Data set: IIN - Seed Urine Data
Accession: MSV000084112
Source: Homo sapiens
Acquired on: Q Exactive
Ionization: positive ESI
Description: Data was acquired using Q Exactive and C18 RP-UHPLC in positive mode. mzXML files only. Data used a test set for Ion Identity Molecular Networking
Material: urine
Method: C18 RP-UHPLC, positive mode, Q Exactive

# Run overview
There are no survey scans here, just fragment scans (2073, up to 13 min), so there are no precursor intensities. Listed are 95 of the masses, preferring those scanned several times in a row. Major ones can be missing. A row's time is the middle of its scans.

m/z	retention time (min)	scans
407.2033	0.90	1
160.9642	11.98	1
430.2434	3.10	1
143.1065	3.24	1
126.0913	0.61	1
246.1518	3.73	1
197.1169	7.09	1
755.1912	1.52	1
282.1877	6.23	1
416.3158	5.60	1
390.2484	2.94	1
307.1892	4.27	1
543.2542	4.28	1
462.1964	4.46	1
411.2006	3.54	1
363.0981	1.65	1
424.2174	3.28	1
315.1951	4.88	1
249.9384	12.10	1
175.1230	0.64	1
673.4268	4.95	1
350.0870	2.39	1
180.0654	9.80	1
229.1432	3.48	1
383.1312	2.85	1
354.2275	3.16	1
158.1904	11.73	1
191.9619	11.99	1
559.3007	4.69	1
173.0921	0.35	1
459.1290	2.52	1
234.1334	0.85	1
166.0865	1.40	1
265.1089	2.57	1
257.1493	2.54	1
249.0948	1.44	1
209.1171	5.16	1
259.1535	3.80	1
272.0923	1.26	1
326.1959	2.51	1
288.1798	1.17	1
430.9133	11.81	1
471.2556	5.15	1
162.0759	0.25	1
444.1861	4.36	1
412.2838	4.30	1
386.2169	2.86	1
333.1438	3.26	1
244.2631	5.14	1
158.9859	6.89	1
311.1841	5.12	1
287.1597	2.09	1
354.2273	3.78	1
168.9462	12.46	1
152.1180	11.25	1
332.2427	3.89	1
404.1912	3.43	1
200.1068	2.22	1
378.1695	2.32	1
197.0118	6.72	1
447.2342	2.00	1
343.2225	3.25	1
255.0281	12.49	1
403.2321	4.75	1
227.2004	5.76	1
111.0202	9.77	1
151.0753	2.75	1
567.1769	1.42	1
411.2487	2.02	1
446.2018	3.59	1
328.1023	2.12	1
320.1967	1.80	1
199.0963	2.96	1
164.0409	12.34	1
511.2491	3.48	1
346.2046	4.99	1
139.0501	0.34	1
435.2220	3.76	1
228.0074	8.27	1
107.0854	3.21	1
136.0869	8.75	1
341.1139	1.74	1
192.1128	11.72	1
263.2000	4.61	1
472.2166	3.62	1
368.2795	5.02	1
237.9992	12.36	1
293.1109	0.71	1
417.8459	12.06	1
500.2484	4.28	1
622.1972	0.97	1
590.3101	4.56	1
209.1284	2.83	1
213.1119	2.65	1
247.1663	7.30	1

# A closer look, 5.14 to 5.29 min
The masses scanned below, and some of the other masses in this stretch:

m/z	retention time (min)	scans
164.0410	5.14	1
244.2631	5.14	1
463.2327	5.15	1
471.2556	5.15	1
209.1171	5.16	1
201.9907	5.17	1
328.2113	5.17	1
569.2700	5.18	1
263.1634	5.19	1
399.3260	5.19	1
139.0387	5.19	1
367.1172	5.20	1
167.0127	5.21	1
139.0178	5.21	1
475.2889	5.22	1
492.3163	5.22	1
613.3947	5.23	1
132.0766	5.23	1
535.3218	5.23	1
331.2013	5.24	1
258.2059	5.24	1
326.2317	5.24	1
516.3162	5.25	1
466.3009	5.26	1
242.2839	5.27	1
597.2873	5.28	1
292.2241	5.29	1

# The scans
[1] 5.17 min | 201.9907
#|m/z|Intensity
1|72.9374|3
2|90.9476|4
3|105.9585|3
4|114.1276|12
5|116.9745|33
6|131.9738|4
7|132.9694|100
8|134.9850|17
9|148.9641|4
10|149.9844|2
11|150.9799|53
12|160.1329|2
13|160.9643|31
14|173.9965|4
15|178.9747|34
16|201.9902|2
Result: Likely inorganic or metal-containing ion. Estimated probability 0.80.

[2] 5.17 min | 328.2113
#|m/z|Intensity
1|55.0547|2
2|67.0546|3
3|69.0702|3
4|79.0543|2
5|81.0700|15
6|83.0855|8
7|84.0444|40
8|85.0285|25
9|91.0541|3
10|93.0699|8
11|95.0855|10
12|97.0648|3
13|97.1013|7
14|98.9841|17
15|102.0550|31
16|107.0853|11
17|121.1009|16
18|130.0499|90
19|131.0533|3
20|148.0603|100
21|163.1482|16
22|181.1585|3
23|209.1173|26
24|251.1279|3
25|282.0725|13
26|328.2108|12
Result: Composition C17H30NO5+; not identified further. Estimated probability 0.99. Likely class: Carboxylic acids and derivatives.
Annotated peaks: 81.0700 = C6H9+ | 83.0855 = C6H11+ | 84.0444 = C4H6NO+ | 85.0285 = C4H5O2+ | 93.0699 = C7H9+ | 95.0855 = C7H11+ | 97.1013 = C7H13+ | 102.0550 = C4H8NO2+ | 107.0853 = C8H11+ | 121.1009 = C9H13+ | 130.0499 = C5H8NO3+ | 148.0603 = C5H10NO4+ | 163.1482 = C12H19+ | 209.1173 = C12H17O3+ | 328.2108 = C17H30NO5+ precursor

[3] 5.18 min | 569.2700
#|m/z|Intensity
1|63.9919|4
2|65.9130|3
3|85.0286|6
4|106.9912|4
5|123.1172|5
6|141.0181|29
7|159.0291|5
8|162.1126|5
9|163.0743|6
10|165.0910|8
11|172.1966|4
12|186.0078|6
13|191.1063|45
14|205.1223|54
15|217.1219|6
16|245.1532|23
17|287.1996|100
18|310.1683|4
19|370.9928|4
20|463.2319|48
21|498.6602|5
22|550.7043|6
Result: Formula candidates: C27H41N2O11+, score 0.29. Small ions: 123.1172 C9H15+, 85.0286 C4H5O2+.

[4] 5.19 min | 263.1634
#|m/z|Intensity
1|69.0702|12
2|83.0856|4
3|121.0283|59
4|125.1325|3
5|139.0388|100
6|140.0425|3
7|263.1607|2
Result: Composition C16H23O3+; not identified further. Estimated probability 1.00.
Annotated peaks: 69.0702 = C5H9+ | 121.0283 = C7H5O2+ | 139.0388 = C7H7O3+

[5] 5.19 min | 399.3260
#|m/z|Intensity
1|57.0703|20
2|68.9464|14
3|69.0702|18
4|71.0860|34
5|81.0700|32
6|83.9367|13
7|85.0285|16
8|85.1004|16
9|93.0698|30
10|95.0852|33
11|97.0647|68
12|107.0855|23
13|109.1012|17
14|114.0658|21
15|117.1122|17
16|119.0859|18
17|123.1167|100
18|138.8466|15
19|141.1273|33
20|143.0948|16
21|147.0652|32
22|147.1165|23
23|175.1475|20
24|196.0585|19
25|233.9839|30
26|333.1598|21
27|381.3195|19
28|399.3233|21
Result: Composition C27H43O2+; not identified further. Estimated probability 0.93.
Annotated peaks: 57.0703 = C4H9+ | 69.0702 = C5H9+ | 71.0860 = C5H11+ | 81.0700 = C6H9+ | 85.0285 = C4H5O2+ | 85.1004 = C6H13+ | 93.0698 = C7H9+ | 95.0852 = C7H11+ | 97.0647 = C6H9O+ | 107.0855 = C8H11+ | 109.1012 = C8H13+ | 119.0859 = C9H11+ | 123.1167 = C9H15+ | 141.1273 = C9H17O+ | 147.1165 = C11H15+ | 175.1475 = C13H19+ | 399.3233 = C27H43O2+ precursor
Structure candidates, most likely first: Calcitriol, C=C1C(=CC=C2CCCC3(C)C2CCC3C(C)CCCC(C)(C)O)CC(O)CC1O as [M+H-H2O]+ (0.25) | CC(=CCCC(C)C)C1CCC2C3CC(=O)C4CC(=O)CCC4(C)C3CCC12C as [M+H]+ (0.06) | Paricalcitol, CC(C=CC(C)C(C)(C)O)C1CCC2C(=CC=C3CC(O)CC(O)C3)CCCC21C as [M+H-H2O]+ (0.05) | 7alpha,12alpha-dihydroxycholest-4-en-3-one, CC(C)CCCC(C)C1CCC2C3C(O)CC4=CC(=O)CCC4(C)C3CC(O)C12C as [M+H-H2O]+ (0.04) | 7alpha,25-dihydroxy-4-cholesten-3-one, CC(CCCC(C)(C)O)C1CCC2C3C(O)CC4=CC(=O)CCC4(C)C3CCC12C as [M+H-H2O]+ (0.03) | none of these (0.57)

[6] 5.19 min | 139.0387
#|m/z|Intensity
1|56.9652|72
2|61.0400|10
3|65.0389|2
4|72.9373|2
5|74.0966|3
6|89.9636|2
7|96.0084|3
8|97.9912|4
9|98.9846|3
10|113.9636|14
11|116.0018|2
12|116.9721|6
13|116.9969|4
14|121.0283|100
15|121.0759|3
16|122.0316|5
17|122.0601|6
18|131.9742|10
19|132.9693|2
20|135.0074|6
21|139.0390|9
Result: Likely formula C7H6O3 ([M+H]+, ion C7H7O3+). Much of the strong signal is not assigned to this ion.

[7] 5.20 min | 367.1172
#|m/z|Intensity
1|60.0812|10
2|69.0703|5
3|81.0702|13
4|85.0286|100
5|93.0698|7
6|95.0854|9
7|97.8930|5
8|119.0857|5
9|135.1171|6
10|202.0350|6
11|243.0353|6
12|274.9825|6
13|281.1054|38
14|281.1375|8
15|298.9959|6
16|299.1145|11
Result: Formula candidates: C13H23N2O8S+, score 0.12. Small ions: 135.1171 C10H15+, 119.0857 C9H11+, 95.0854 C7H11+, 93.0698 C7H9+, 85.0286 C4H5O2+, 81.0702 C6H9+, 69.0703 C5H9+, 60.0812 C3H10N+. Often a marker: 85.0286 (the acylcarnitine marker); isomers are possible.

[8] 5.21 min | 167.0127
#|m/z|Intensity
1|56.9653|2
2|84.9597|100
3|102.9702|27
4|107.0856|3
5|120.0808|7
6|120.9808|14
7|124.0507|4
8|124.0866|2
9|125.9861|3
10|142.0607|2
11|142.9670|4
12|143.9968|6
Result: Likely inorganic or metal-containing ion. This scan alone may not settle the call. Estimated probability 0.78.

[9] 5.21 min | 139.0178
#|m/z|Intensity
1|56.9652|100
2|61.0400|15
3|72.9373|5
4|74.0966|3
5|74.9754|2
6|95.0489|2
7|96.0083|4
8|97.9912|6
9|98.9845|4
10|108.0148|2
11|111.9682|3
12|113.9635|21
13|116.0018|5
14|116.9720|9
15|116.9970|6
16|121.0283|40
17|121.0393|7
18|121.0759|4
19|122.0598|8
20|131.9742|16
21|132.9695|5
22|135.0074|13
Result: Likely inorganic or metal-containing ion. This scan alone may not settle the call. Estimated probability 0.78.

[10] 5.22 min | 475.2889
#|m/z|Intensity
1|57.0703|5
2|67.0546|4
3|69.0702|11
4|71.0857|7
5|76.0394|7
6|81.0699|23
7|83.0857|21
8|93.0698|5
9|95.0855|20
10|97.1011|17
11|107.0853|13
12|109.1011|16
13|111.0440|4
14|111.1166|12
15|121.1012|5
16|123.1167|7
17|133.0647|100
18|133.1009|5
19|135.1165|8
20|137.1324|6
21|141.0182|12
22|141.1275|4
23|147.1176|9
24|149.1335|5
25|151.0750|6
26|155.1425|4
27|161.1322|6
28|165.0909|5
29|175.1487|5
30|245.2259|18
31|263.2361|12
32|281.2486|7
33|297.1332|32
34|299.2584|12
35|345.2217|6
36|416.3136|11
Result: Composition C24H43O9+; not identified further. Another ion of the same compound would help confirm this. Estimated probability 0.91.
Annotated peaks: 57.0703 = C4H9+ | 69.0702 = C5H9+ | 71.0857 = C5H11+ | 81.0699 = C6H9+ | 83.0857 = C6H11+ | 93.0698 = C7H9+ | 95.0855 = C7H11+ | 97.1011 = C7H13+ | 107.0853 = C8H11+ | 109.1011 = C8H13+ | 111.1166 = C8H15+ | 121.1012 = C9H13+ | 123.1167 = C9H15+ | 133.0647 = C9H9O+ | 133.1009 = C10H13+ | 135.1165 = C10H15+ | 137.1324 = C10H17+ | 141.0182 = C6H5O4+ | 147.1176 = C11H15+ | 151.0750 = C9H11O2+ | 161.1322 = C12H17+ | 165.0909 = C10H13O2+ | 175.1487 = C13H19+ | 245.2259 = C18H29+ | 263.2361 = C18H31O+ | 281.2486 = C18H33O2+ | 299.2584 = C18H35O3+

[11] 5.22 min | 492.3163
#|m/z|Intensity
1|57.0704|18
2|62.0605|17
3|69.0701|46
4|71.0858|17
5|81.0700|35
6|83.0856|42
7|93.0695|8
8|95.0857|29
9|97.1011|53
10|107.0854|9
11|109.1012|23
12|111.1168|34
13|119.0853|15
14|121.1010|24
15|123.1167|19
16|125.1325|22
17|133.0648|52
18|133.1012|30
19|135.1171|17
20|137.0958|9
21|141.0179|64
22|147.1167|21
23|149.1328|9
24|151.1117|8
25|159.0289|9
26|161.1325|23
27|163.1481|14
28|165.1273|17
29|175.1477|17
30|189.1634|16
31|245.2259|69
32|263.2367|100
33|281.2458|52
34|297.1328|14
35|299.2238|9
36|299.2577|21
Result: Likely formula C24H42O9 ([M+NH4]+, ion C24H46NO9+). Estimated probability 0.94. Likely class: Fatty Acyls.
Annotated peaks: 57.0704 = C4H9+ | 69.0701 = C5H9+ | 71.0858 = C5H11+ | 81.0700 = C6H9+ | 83.0856 = C6H11+ | 93.0695 = C7H9+ | 95.0857 = C7H11+ | 97.1011 = C7H13+ | 107.0854 = C8H11+ | 109.1012 = C8H13+ | 111.1168 = C8H15+ | 119.0853 = C9H11+ | 121.1010 = C9H13+ | 123.1167 = C9H15+ | 125.1325 = C9H17+ | 133.0648 = C9H9O+ | 133.1012 = C10H13+ | 135.1171 = C10H15+ | 137.0958 = C9H13O+ | 141.0179 = C6H5O4+ | 147.1167 = C11H15+ | 149.1328 = C11H17+ | 151.1117 = C10H15O+ | 159.0289 = C6H7O5+ | 161.1325 = C12H17+ | 163.1481 = C12H19+ | 165.1273 = C11H17O+ | 175.1477 = C13H19+ | 189.1634 = C14H21+ | 245.2259 = C18H29+ | 263.2367 = C18H31O+ | 299.2577 = C18H35O3+
Structure candidates for C24H42O9 [M+NH4]+, most likely first: CCCCCCC(CC=CCCCCCCCC(=O)O)OC1OC(C(=O)O)C(O)C(O)C1O (in silico) (0.08) | CCCCCCCCC=CC(CCCCCCC(=O)O)OC1OC(C(=O)O)C(O)C(O)C1O (in silico) (0.03) | none of these (0.89)

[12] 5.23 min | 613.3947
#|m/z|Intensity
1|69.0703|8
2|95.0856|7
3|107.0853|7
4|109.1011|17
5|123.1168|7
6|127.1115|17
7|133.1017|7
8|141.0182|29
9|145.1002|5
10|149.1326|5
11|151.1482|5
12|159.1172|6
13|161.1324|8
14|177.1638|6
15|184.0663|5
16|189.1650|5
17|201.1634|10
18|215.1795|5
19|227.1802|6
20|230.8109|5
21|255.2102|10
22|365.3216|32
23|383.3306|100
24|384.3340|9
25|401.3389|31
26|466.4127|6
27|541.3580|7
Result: Tentatively cholestane-3,7,12,25-tetrol-3-glucuronide, CC(CCCC(C)(C)O)C1CCC2C3C(O)CC4CC(OC5OC(C(=O)O)C(O)C(O)C5O)CCC4(C)C3CC(O)C12C or a related isomer (C33H56O10, [M+H]+). Estimated probability 0.50. Likely class: Steroids and steroid derivatives.
Annotated peaks: 69.0703 = C5H9+ | 95.0856 = C7H11+ | 107.0853 = C8H11+ | 109.1011 = C8H13+ | 123.1168 = C9H15+ | 127.1115 = C8H15O+ | 133.1017 = C10H13+ | 141.0182 = C6H5O4+ | 145.1002 = C11H13+ | 149.1326 = C11H17+ | 151.1482 = C11H19+ | 159.1172 = C12H15+ | 161.1324 = C12H17+ | 177.1638 = C13H21+ | 201.1634 = C15H21+ | 215.1795 = C16H23+ | 227.1802 = C17H23+ | 255.2102 = C19H27+ | 383.3306 = C27H43O+
Structure candidates for C33H56O10 [M+H]+, most likely first: cholestane-3,7,12,25-tetrol-3-glucuronide, CC(CCCC(C)(C)O)C1CCC2C3C(O)CC4CC(OC5OC(C(=O)O)C(O)C(O)C5O)CCC4(C)C3CC(O)C12C (0.19) | none of these (0.81)

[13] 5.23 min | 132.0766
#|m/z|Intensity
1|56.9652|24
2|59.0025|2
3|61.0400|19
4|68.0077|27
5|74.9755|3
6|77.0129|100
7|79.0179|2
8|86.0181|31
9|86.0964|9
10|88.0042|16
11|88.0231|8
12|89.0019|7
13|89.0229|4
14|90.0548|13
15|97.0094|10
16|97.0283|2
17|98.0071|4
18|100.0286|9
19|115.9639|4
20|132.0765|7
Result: Likely formula C4H9N3O2 ([M+H]+, ion C4H10N3O2+). Much of the strong signal is not assigned to this ion.

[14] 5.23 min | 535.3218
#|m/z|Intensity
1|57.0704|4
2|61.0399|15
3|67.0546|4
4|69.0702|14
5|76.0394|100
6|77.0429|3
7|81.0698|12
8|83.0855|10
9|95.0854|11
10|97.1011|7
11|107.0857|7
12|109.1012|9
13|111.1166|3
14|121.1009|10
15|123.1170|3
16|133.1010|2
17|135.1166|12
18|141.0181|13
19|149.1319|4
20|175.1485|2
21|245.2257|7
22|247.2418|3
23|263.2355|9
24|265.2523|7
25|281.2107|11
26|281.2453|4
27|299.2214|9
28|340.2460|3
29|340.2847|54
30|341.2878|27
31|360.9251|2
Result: Formula candidates: C25H47N2O10+, score 0.50. Assuming C25H47N2O10+: fragment formulas: 340.2847 C20H38NO3+, 299.2214 C17H31O4+, 281.2107 C17H29O3+, 265.2523 C18H33O+, 245.2257 C18H29+, 141.0181 C6H5O4+, 135.1166 C10H15+, 121.1009 C9H13+, 109.1012 C8H13+, 107.0857 C8H11+, 97.1011 C7H13+, 95.0854 C7H11+, 83.0855 C6H11+, 81.0698 C6H9+, 76.0394 C2H6NO2+, 69.0702 C5H9+, 67.0546 C5H7+, 57.0704 C4H9+.

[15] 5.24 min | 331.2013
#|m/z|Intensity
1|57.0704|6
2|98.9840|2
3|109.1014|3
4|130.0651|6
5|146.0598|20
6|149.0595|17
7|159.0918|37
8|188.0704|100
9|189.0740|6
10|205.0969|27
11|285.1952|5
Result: [M+H]+, C19H26N2O3, [nH]1cc(CC(NC(=O)CCCCCCC)C(=O)O)c2ccccc12, Trp-C8:0 [level 2].
Annotated peaks: 109.1014 = C8H13+ | 130.0651 = C9H8N+ indolylmethyl (quinolinium) | 146.0598 = C9H8NO+ | 159.0918 = C10H11N2+ tryptophan immonium | 188.0704 = C11H10NO2+ | 205.0969 = C11H13N2O2+ | 285.1952 = C18H25N2O+

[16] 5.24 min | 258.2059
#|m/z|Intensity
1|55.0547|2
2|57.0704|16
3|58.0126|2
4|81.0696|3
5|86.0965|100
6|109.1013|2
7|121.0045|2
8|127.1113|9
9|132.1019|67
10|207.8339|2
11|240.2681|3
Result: Putatively Leu-C8:0 (C14H27NO3, [M+H]+): CCCCCCCC(=O)NC(CC(C)C)C(=O)O Stereochemistry is not determined.
Annotated peaks: 57.0704 = C4H9+ | 86.0965 = C5H12N+ | 109.1013 = C8H13+ | 127.1113 = C8H15O+ | 132.1019 = C6H14NO2+

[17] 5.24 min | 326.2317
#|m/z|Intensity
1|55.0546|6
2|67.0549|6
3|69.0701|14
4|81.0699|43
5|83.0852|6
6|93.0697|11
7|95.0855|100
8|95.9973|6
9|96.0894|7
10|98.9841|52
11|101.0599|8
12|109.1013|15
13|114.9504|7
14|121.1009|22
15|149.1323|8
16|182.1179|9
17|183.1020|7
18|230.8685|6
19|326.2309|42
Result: Ion formula probably C18H32NO4+. Another ion of the same compound would help confirm this. Estimated probability 0.66.
Annotated peaks: 55.0546 = C4H7+ | 67.0549 = C5H7+ | 69.0701 = C5H9+ | 81.0699 = C6H9+ | 83.0852 = C6H11+ | 93.0697 = C7H9+ | 95.0855 = C7H11+ | 101.0599 = C5H9O2+ | 109.1013 = C8H13+ | 121.1009 = C9H13+ | 149.1323 = C11H17+ | 182.1179 = C10H16NO2+ | 183.1020 = C10H15O3+ | 326.2309 = C18H32NO4+ precursor

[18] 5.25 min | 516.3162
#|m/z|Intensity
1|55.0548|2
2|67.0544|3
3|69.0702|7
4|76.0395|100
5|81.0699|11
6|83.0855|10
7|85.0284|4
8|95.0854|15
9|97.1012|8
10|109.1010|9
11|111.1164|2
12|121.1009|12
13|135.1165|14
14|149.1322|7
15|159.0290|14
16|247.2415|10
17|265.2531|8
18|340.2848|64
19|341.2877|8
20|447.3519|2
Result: Composition C26H46NO9+; not identified further. Estimated probability 0.99. Likely class: Carboxylic acids and derivatives.
Annotated peaks: 69.0702 = C5H9+ | 76.0395 = C2H6NO2+ | 81.0699 = C6H9+ | 83.0855 = C6H11+ | 85.0284 = C4H5O2+ | 95.0854 = C7H11+ | 97.1012 = C7H13+ | 109.1010 = C8H13+ | 121.1009 = C9H13+ | 135.1165 = C10H15+ | 149.1322 = C11H17+ | 159.0290 = C6H7O5+ | 247.2415 = C18H31+ | 265.2531 = C18H33O+ | 340.2848 = C20H38NO3+

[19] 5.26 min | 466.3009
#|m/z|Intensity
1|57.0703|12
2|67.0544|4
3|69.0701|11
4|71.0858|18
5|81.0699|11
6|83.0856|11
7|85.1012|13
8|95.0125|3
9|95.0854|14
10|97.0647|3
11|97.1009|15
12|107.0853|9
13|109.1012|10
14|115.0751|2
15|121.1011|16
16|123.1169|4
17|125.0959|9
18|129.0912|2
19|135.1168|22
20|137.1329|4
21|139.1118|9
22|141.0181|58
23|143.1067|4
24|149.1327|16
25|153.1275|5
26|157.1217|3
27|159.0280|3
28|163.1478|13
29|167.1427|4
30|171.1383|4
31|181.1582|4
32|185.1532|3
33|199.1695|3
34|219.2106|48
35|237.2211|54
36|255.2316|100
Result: Likely formula C22H40O9 ([M+NH4]+, ion C22H44NO9+). Estimated probability 0.77.
Annotated peaks: 57.0703 = C4H9+ | 67.0544 = C5H7+ | 69.0701 = C5H9+ | 71.0858 = C5H11+ | 81.0699 = C6H9+ | 83.0856 = C6H11+ | 85.1012 = C6H13+ | 95.0854 = C7H11+ | 97.1009 = C7H13+ | 107.0853 = C8H11+ | 109.1012 = C8H13+ | 121.1011 = C9H13+ | 123.1169 = C9H15+ | 125.0959 = C8H13O+ | 135.1168 = C10H15+ | 137.1329 = C10H17+ | 139.1118 = C9H15O+ | 141.0181 = C6H5O4+ | 149.1327 = C11H17+ | 153.1275 = C10H17O+ | 163.1478 = C12H19+ | 167.1427 = C11H19O+ | 171.1383 = C10H19O2+ | 181.1582 = C12H21O+ | 219.2106 = C16H27+ | 237.2211 = C16H29O+ | 255.2316 = C16H31O2+

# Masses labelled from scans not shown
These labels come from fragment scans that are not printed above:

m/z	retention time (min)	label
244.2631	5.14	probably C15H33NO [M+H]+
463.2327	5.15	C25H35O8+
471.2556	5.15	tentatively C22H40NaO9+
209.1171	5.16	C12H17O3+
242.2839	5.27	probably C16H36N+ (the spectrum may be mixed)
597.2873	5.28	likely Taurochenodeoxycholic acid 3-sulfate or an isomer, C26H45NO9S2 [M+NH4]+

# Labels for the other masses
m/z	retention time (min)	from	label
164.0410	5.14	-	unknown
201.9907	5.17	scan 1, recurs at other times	probably an inorganic or metal-containing ion (perhaps background, or a peak's tail)
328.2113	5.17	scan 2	C17H30NO5+
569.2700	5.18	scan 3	unknown
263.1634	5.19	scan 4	C16H23O3+
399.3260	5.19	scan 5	C27H43O2+
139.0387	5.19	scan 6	probably C7H6O3 [M+H]+ (the spectrum may be mixed)
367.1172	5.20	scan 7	unknown
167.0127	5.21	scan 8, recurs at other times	probably an inorganic or metal-containing ion (perhaps background, or a peak's tail)
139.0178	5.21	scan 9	probably an inorganic or metal-containing ion
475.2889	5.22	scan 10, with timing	probably [M+H]+ of the molecule that gives 492.3163 (C24H42O9)
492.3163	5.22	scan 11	probably C24H42O9 [M+NH4]+
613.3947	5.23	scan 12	tentatively cholestane-3,7,12,25-tetrol-3-glucuronide or an isomer, C33H56O10 [M+H]+
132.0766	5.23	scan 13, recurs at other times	probably C4H9N3O2 [M+H]+ (the spectrum may be mixed) (perhaps background, or a peak's tail)
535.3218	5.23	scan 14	unknown
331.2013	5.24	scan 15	putatively Trp-C8:0, C19H26N2O3 [M+H]+
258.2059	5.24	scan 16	putatively Leu-C8:0 or an isomer, C14H27NO3 [M+H]+
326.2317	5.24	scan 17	tentatively C18H32NO4+
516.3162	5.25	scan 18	C26H46NO9+
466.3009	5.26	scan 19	probably C22H40O9 [M+NH4]+
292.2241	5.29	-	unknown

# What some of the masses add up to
- At 5.22 min, 2 masses probably come from one molecule, C24H42O9: 492.3163 [M+NH4]+ and 475.2889 [M+H]+.